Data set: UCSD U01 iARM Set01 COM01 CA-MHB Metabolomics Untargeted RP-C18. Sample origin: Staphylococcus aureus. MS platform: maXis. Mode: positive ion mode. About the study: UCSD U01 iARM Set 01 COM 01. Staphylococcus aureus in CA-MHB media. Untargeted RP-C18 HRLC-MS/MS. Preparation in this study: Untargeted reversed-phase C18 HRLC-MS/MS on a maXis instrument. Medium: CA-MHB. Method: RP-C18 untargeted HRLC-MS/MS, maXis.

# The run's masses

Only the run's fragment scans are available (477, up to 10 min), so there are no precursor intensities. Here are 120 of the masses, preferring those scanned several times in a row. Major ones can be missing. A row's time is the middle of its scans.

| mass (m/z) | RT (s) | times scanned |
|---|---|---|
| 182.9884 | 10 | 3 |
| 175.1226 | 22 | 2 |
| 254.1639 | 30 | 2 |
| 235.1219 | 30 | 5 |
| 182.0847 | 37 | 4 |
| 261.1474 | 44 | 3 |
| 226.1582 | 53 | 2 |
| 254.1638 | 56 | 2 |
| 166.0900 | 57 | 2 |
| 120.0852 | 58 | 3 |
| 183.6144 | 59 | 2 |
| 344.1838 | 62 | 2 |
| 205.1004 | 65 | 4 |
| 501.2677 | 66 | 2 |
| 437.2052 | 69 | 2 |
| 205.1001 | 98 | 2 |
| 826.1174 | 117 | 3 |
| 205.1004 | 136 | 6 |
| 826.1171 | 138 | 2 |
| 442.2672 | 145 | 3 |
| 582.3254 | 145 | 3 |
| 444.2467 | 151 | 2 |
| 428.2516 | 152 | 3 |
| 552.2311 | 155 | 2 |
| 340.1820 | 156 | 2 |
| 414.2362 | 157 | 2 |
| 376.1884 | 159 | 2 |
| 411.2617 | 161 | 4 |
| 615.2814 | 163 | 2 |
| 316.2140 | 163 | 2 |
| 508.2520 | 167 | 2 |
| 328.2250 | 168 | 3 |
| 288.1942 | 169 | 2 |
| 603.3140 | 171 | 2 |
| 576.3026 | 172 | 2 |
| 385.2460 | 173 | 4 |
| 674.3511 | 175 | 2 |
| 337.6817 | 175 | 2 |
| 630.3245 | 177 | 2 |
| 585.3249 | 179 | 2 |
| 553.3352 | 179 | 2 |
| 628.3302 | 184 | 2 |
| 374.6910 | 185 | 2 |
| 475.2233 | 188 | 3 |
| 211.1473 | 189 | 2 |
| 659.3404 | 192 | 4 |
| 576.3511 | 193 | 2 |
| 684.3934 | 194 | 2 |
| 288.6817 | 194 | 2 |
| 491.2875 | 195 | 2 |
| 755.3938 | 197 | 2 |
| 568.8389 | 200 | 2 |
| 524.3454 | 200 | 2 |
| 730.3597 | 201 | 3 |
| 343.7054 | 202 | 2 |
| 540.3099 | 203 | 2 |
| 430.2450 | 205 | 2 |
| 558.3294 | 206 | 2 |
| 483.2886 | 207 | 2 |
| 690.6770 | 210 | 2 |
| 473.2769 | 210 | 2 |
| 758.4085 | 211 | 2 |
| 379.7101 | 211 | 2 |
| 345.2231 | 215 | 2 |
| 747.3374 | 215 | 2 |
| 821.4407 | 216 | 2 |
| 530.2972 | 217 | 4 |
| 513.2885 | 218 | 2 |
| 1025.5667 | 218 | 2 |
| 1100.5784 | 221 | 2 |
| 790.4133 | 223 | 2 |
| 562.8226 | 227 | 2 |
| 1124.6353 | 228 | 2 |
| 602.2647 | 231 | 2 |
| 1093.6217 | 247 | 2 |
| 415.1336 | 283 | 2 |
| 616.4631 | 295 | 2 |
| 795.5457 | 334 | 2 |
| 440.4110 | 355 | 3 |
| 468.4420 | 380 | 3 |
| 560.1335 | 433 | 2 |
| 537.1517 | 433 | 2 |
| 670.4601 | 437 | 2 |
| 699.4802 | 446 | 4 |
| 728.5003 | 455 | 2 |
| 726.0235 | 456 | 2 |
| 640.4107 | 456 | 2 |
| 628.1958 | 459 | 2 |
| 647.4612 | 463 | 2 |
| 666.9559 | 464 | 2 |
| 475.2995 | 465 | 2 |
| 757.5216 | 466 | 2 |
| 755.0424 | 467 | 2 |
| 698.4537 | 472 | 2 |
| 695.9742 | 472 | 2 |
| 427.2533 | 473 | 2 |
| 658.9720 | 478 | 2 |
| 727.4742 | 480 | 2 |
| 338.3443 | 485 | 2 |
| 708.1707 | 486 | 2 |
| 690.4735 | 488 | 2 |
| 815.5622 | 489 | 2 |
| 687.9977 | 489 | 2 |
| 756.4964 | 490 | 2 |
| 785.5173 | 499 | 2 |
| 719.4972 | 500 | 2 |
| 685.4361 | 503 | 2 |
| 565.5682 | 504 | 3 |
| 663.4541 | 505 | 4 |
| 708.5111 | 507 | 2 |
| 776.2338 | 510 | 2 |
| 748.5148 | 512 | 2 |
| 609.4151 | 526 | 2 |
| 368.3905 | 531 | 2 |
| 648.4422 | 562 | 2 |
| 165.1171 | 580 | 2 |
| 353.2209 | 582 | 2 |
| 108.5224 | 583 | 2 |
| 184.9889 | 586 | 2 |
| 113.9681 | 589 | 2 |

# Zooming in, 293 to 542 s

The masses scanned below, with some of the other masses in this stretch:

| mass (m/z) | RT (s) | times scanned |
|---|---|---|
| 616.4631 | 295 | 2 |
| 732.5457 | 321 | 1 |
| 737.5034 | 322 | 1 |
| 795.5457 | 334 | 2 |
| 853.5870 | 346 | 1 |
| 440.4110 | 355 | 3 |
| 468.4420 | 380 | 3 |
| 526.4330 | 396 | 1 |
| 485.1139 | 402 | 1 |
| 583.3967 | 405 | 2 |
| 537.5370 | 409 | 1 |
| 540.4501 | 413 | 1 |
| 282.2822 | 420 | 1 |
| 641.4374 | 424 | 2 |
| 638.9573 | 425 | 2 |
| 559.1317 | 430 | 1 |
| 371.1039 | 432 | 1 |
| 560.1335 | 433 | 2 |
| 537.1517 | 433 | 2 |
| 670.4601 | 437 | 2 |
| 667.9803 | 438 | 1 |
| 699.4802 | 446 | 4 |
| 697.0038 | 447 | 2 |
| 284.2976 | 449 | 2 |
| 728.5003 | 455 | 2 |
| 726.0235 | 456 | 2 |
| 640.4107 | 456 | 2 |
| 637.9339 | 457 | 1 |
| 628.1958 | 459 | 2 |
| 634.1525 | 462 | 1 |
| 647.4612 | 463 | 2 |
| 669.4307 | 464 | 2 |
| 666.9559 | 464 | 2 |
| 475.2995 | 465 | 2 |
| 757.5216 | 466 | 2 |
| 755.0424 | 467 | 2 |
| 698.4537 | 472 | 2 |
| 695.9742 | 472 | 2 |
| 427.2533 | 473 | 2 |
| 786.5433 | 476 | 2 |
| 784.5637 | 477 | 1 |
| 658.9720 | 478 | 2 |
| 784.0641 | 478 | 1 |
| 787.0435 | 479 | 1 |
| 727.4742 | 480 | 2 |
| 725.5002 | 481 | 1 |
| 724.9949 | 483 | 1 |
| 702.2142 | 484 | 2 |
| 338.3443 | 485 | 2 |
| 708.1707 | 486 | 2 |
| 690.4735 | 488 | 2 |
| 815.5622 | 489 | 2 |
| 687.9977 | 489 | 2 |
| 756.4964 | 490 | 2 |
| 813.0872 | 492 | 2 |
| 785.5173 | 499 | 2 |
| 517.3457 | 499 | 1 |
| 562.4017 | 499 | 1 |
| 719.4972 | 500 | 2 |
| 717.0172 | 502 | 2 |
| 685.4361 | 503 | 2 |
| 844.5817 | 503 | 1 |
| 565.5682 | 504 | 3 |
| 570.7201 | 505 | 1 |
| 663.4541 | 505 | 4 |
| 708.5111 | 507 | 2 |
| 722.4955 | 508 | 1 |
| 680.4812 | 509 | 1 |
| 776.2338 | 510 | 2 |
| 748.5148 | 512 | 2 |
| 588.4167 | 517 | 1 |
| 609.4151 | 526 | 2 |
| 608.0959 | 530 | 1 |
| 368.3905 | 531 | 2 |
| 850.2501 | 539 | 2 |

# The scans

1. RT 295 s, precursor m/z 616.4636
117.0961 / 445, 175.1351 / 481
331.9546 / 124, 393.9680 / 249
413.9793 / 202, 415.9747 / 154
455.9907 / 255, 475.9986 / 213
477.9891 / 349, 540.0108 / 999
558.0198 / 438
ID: Ion formula C30H66NO11+; adduct and structure open. This scan alone may not settle the call. Some main peaks are unassigned, so the spectrum may be mixed.

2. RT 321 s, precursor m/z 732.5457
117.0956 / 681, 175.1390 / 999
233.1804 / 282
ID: Ion formula C36H78NO13+; adduct and structure open. This scan alone may not settle the call. Some main peaks are unassigned, so the spectrum may be mixed.

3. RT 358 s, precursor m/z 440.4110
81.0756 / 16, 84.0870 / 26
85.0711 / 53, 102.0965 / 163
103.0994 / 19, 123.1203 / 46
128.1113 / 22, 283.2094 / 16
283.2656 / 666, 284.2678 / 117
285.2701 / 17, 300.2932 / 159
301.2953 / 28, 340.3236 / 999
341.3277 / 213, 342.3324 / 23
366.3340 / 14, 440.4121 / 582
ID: Likely formula C27H53NO3 ([M+H]+, ion C27H54NO3+).
Peaks:
- m/z 440.4121 C27H54NO3+ precursor
- m/z 340.3236 C21H42NO2+
- m/z 283.2656 C18H35O2+
Possible structures for C27H53NO3 [M+H]+ (probability):
- CCCCCCCCCCCCCCCC(=O)OCCN1C(C)(C)CC(O)CC1(C)C (in silico) 20%
- something else 80%

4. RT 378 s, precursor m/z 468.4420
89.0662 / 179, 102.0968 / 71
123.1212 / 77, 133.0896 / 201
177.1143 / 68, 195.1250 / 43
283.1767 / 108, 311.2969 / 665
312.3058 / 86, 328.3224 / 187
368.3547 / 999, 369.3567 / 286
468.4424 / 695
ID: Tentatively CCCCCCCCCCCCCCCCCC(=O)OCCN1C(C)(C)CC(O)CC1(C)C or a related isomer (C29H57NO3, [M+H]+).
Peaks:
- m/z 468.4424 C29H58NO3+ precursor
- m/z 368.3547 C23H46NO2+
- m/z 328.3224 C20H42NO2+
- m/z 311.2969 C20H39O2+

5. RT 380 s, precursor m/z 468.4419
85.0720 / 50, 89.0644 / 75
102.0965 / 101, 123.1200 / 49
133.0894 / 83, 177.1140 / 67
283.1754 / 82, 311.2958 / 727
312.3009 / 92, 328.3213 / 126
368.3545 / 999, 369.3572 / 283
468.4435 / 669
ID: Tentatively CCCCCCCCCCCCCCCCCC(=O)OCCN1C(C)(C)CC(O)CC1(C)C or a related isomer (C29H57NO3, [M+H]+). Class: Fatty Acyls.
Peaks:
- m/z 468.4435 C29H58NO3+ precursor
- m/z 368.3545 C23H46NO2+
- m/z 328.3213 C20H42NO2+
- m/z 311.2958 C20H39O2+

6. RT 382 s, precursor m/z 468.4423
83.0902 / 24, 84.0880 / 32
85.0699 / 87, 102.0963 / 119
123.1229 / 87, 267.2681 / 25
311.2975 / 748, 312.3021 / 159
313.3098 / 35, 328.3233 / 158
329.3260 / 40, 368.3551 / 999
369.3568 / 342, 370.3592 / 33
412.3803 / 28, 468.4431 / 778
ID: Ion formula C29H58NO3+; adduct and structure open. This scan alone may not settle the call.

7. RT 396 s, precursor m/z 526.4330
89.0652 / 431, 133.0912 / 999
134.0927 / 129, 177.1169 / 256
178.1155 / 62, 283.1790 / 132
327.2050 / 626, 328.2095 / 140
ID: Best ion formula, uncertain: C27H60NO8+. The call may need more than this one scan. Some main peaks are unassigned, so the spectrum may be mixed.

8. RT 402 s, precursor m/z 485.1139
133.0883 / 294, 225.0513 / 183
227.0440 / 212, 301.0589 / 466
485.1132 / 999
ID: Best ion formula, uncertain: C23H21F3N2NaO3S+. Another ion of the same compound would help confirm this.

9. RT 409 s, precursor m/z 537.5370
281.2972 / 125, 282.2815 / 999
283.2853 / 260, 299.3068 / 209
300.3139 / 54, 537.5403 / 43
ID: Likely formula C34H68N2O2 ([M+H]+, ion C34H69N2O2+). Class: Fatty Acyls.
Peaks:
- m/z 537.5403 C34H69N2O2+ precursor
- m/z 299.3068 C18H39N2O+
- m/z 282.2815 C18H36NO+
- m/z 281.2972 C18H37N2+
Possible structures for C34H68N2O2 [M+H]+ (probability):
- N-[2-(hexadecanoylamino)ethyl]hexadecanamide, CCCCCCCCCCCCCCCC(=O)NCCNC(=O)CCCCCCCCCCCCCCC 60%
- something else 40%

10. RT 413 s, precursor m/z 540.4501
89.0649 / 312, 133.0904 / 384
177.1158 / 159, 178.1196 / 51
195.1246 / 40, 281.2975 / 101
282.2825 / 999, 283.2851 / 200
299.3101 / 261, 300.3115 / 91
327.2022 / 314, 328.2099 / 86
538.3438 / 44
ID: Best ion formula, uncertain: C28H62NO8+. Some main peaks are unassigned, so the spectrum may be mixed.

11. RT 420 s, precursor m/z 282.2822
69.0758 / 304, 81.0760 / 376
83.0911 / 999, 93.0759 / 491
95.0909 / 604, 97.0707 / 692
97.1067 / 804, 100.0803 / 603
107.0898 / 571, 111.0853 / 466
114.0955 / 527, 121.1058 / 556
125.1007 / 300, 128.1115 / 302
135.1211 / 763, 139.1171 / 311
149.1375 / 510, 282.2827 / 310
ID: Ion formula C18H36NO+; adduct and structure open. Some main peaks are unassigned, so the spectrum may be mixed.

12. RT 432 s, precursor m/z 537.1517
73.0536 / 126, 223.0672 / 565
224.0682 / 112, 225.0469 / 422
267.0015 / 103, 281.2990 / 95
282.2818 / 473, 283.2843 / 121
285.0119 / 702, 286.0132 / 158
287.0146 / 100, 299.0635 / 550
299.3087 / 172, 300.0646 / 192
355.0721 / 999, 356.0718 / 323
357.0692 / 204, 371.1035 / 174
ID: Likely siloxane background ion.

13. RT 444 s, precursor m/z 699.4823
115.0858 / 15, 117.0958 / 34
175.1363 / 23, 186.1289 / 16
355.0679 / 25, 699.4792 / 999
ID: Likely siloxane background ion. This scan alone may not settle the call.

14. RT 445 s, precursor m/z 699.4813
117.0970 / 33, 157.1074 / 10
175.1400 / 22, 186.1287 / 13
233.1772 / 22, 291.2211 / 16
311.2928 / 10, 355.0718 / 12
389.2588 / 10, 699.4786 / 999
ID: Likely siloxane background ion. This scan alone may not settle the call.

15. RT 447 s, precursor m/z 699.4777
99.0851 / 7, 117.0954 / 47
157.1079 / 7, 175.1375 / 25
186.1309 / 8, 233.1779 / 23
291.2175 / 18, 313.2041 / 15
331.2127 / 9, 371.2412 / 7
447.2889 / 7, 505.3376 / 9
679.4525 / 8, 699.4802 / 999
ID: Likely siloxane background ion. This scan alone may not settle the call.

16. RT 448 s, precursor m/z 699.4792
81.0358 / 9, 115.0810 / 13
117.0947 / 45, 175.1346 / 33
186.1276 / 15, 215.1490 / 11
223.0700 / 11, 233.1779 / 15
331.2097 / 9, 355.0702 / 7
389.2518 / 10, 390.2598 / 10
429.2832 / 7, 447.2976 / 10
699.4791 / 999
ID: Likely siloxane background ion. This scan alone may not settle the call.

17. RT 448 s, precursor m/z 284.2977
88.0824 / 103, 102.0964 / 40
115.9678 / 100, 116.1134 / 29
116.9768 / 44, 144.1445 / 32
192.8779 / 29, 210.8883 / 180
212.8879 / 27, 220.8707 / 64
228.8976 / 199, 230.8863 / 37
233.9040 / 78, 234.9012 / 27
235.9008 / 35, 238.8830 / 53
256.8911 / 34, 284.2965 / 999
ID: Likely inorganic or metal-containing ion.

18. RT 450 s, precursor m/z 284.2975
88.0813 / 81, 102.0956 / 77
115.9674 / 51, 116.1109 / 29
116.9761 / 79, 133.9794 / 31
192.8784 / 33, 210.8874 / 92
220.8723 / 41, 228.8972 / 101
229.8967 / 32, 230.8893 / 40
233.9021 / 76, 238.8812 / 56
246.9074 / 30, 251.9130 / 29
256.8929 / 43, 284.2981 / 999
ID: Likely inorganic or metal-containing ion.

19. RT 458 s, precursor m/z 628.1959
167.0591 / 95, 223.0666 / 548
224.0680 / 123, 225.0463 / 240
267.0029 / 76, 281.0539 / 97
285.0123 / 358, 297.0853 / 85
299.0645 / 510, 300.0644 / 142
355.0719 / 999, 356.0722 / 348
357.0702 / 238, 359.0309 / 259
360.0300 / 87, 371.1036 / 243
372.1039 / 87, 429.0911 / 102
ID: Likely siloxane background ion.

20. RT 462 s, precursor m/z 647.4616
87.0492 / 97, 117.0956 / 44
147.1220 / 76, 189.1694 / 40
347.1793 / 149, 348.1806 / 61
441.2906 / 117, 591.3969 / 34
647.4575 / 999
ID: Ion formula C42H64O3P+; adduct and structure open. This scan alone may not settle the call.

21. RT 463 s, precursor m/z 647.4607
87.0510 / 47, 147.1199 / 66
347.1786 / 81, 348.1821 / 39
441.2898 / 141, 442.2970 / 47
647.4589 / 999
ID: Tentatively Irgafos 168, CC(C)(C)c1ccc(OP(Oc2ccc(C(C)(C)C)cc2C(C)(C)C)Oc2ccc(C(C)(C)C)cc2C(C)(C)C)c(C(C)(C)C)c1 or a related isomer (C42H63O3P, [M+H]+). Class: Benzene and substituted derivatives.
Possible structures for C42H63O3P [M+H]+ (probability):
- Irgafos 168, CC(C)(C)c1ccc(OP(Oc2ccc(C(C)(C)C)cc2C(C)(C)C)Oc2ccc(C(C)(C)C)cc2C(C)(C)C)c(C(C)(C)C)c1 44%
- tris(3,5-ditert-butylphenyl) phosphite, CC(C)(C)c1cc(OP(Oc2cc(C(C)(C)C)cc(C(C)(C)C)c2)Oc2cc(C(C)(C)C)cc(C(C)(C)C)c2)cc(C(C)(C)C)c1 5%
- tris(4-butyl-2-tert-butylphenyl) phosphite, CCCCc1ccc(OP(Oc2ccc(CCCC)cc2C(C)(C)C)Oc2ccc(CCCC)cc2C(C)(C)C)c(C(C)(C)C)c1 5%
- tris(2,5-ditert-butylphenyl) phosphite, CC(C)(C)c1ccc(C(C)(C)C)c(OP(Oc2cc(C(C)(C)C)ccc2C(C)(C)C)Oc2cc(C(C)(C)C)ccc2C(C)(C)C)c1 4%
- tris(2,6-ditert-butylphenyl) phosphite, CC(C)(C)c1cccc(C(C)(C)C)c1OP(Oc1c(C(C)(C)C)cccc1C(C)(C)C)Oc1c(C(C)(C)C)cccc1C(C)(C)C 3%
- something else 39%

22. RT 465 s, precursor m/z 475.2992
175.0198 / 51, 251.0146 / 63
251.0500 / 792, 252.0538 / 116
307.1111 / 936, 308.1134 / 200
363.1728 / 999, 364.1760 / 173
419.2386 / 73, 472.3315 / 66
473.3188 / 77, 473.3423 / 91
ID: Likely formula C28H43O4P ([M+H]+, ion C28H44O4P+).
Peaks:
- m/z 363.1728 C20H28O4P+
- m/z 307.1111 C16H20O4P+

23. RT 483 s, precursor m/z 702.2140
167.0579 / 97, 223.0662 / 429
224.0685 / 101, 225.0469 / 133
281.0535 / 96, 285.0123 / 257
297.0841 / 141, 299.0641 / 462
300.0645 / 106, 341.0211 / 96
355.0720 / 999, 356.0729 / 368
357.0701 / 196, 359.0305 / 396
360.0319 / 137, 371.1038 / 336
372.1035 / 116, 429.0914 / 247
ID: Likely siloxane background ion.

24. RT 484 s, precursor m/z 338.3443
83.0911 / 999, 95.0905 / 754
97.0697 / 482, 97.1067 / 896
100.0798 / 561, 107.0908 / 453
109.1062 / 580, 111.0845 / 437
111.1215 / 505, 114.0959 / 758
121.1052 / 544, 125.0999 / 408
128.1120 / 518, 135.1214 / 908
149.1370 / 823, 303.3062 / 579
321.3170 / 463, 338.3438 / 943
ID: Ion formula C22H44NO+; adduct and structure open. This scan alone may not settle the call. Some main peaks are unassigned, so the spectrum may be mixed.

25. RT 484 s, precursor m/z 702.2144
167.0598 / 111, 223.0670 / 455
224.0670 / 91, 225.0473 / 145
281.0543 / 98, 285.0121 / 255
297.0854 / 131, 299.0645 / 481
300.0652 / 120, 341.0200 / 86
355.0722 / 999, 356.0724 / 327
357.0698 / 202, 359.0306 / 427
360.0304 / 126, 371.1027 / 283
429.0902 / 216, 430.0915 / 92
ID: Likely siloxane background ion.

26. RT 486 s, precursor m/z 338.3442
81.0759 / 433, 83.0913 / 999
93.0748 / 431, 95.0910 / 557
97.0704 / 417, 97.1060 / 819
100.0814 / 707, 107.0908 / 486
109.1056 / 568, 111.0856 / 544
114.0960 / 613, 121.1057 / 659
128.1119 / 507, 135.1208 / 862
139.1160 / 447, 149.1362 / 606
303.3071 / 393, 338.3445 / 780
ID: Best ion formula, uncertain: C22H44NO+. Some main peaks are unassigned, so the spectrum may be mixed.

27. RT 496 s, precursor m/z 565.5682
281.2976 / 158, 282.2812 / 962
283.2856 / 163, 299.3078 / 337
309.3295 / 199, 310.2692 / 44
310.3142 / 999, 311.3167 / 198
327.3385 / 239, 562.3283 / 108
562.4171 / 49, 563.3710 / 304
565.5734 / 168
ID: Likely formula C36H72N2O2 ([M+H]+, ion C36H73N2O2+).

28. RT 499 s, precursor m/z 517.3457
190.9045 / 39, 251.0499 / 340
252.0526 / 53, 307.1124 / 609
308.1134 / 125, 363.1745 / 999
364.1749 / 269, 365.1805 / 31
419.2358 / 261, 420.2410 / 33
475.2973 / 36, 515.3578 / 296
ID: Likely formula C31H49O4P ([M+H]+, ion C31H50O4P+).

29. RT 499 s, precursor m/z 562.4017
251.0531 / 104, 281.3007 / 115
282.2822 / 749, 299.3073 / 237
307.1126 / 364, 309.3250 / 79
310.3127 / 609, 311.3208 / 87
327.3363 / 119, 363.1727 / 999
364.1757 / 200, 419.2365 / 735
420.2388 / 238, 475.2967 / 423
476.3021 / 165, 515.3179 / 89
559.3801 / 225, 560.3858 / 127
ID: Best ion formula, uncertain: C33H57NO4P+.
Peaks:
- m/z 475.2967 C28H44O4P+ (loss of C5H13N)
- m/z 419.2365 C24H36O4P+
- m/z 363.1727 C20H28O4P+
- m/z 310.3127 C20H40NO+

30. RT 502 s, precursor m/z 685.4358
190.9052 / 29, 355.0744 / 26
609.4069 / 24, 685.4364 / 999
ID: Best ion formula, uncertain: C42H63NaO4P+. Another ion of the same compound would help confirm this.

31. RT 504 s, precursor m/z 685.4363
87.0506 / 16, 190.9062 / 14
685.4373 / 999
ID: Ion formula C42H63NaO4P+; adduct and structure open. Another ion of the same compound would help confirm this.

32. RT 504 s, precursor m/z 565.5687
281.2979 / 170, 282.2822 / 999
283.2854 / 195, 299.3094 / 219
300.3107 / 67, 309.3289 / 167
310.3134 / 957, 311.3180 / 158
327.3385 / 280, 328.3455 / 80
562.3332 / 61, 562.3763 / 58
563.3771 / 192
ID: Ion formula C36H73N2O2+; adduct and structure open. This scan alone may not settle the call.

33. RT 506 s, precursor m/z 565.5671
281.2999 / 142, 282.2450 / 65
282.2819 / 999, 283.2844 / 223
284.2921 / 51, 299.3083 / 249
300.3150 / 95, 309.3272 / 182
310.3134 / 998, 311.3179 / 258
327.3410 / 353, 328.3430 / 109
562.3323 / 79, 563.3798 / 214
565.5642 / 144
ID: Best ion formula, uncertain: C36H73N2O2+. This scan alone may not settle the call.

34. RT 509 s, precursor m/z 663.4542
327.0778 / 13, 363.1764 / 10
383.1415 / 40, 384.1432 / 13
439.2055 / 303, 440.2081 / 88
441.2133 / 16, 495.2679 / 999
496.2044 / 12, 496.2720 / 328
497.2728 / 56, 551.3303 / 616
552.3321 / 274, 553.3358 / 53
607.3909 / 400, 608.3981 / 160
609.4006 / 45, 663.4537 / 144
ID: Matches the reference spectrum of Tris(2,4-di-tert-butylphenyl)phosphate. Formula C42H63O4P, ion [M+H]+, structure O=P(Oc1ccc(C(C)(C)C)cc1C(C)(C)C)(Oc1ccc(C(C)(C)C)cc1C(C)(C)C)Oc1ccc(C(C)(C)C)cc1C(C)(C)C.
Peaks:
- m/z 663.4537 C42H64O4P+ precursor
- m/z 607.3909 C38H56O4P+ (loss of C4H8)
- m/z 551.3303 C34H48O4P+
- m/z 495.2679 C30H40O4P+
- m/z 439.2055 C26H32O4P+
- m/z 383.1415 C22H24O4P+
- m/z 327.0778 C18H16O4P+

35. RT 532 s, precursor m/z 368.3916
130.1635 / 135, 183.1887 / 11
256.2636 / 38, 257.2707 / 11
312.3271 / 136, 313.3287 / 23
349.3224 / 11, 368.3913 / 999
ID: Likely formula C24H49NO ([M+H]+, ion C24H50NO+). Class: Fatty Acyls.
Peaks:
- m/z 368.3913 C24H50NO+ precursor
- m/z 312.3271 C20H42NO+ (loss of C4H8)
- m/z 256.2636 C16H34NO+
Possible structures for C24H49NO [M+H]+ (probability):
- N,N-dibutylhexadecanamide, CCCCCCCCCCCCCCCC(=O)N(CCCC)CCCC 29%
- CCCCCCCCCCCCCCCC(=O)N(CC(C)C)CC(C)C (in silico) 10%
- something else 61%

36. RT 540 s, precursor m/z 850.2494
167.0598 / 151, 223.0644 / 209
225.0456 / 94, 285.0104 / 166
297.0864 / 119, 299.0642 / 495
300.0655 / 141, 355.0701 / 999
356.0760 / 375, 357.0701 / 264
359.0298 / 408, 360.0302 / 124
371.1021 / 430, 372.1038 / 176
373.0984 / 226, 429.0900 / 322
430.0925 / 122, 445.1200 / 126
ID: Likely siloxane background ion.

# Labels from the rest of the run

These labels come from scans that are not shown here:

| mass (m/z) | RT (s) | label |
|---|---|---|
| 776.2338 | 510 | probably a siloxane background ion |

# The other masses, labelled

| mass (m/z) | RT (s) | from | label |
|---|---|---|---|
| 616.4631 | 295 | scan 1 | probably C30H66NO11+ (the spectrum may be mixed) |
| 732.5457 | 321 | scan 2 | probably C36H78NO13+ (the spectrum may be mixed) |
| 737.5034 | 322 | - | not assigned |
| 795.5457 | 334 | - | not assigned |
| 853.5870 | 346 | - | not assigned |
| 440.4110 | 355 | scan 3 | probably C27H53NO3 [M+H]+ |
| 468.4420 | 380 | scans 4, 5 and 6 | tentatively CCCCCCCCCCCCCCCCCC(=O)OCCN1C(C)(C)CC(O)CC1(C)C or an isomer, C29H57NO3 [M+H]+, usually a lab contaminant |
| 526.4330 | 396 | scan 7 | tentatively C27H60NO8+ (the spectrum may be mixed) |
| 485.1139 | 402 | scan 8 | tentatively C23H21F3N2NaO3S+ |
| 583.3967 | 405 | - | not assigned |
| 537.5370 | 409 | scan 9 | probably C34H68N2O2 [M+H]+ |
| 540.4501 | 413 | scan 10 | tentatively C28H62NO8+ (the spectrum may be mixed) |
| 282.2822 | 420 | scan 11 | probably C18H36NO+ (the spectrum may be mixed) |
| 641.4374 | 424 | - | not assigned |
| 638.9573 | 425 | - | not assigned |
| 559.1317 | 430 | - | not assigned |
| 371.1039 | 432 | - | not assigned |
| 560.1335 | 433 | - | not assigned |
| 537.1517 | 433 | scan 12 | probably a siloxane background ion |
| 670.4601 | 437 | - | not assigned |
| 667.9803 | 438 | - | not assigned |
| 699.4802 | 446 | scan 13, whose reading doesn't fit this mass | not assigned |
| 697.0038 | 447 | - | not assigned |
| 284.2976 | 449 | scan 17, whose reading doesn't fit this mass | not assigned |
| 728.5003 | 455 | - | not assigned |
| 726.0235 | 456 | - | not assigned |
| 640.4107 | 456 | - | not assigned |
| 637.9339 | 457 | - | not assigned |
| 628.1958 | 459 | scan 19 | probably a siloxane background ion |
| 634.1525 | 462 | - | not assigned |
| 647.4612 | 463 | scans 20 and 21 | tentatively Irgafos 168 or an isomer, C42H63O3P [M+H]+, usually a lab contaminant |
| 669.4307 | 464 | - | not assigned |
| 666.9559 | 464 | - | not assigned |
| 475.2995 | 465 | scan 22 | probably C28H43O4P [M+H]+ |
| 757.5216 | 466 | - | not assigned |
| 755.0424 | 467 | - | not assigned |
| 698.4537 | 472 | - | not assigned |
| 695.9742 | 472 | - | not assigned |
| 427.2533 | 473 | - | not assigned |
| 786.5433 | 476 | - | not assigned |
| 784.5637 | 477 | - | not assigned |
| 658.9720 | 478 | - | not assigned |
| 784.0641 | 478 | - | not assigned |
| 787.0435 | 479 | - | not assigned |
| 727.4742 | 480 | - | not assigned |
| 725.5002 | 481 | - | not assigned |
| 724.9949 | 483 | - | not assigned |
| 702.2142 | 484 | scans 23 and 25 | probably a siloxane background ion |
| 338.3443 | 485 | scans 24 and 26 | probably C22H44NO+ (the spectrum may be mixed) |
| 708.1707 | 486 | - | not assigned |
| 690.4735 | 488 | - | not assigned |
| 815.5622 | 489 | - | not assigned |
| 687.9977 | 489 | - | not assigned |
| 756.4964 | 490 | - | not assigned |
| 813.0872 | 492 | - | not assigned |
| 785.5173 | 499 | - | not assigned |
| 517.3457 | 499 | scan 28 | probably C31H49O4P [M+H]+ |
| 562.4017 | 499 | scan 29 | tentatively C33H57NO4P+ |
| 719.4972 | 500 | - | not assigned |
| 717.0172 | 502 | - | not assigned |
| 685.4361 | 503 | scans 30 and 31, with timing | probably [M+Na]+ of the molecule that gives 663.4541 (putatively Tris(2,4-di-tert-butylphenyl)phosphate), usually a lab contaminant |
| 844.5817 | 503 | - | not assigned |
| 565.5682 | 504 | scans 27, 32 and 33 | probably C36H72N2O2 [M+H]+ |
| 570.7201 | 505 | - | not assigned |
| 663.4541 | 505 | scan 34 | putatively Tris(2,4-di-tert-butylphenyl)phosphate, C42H63O4P [M+H]+, usually a lab contaminant |
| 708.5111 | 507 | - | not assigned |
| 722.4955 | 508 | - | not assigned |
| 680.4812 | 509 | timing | probably [M+NH4]+ of the molecule that gives 663.4541 (putatively Tris(2,4-di-tert-butylphenyl)phosphate), usually a lab contaminant |
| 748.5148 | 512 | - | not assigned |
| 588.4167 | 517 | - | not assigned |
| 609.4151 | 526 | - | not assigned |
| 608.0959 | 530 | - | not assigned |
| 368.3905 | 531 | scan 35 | probably C24H49NO [M+H]+ |
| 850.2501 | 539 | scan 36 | probably a siloxane background ion |

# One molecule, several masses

- At 505 s, 3 masses probably come from one molecule, putatively Tris(2,4-di-tert-butylphenyl)phosphate (C42H63O4P), usually a lab contaminant: 663.4541 [M+H]+, 685.4361 [M+Na]+ and 680.4812 [M+NH4]+.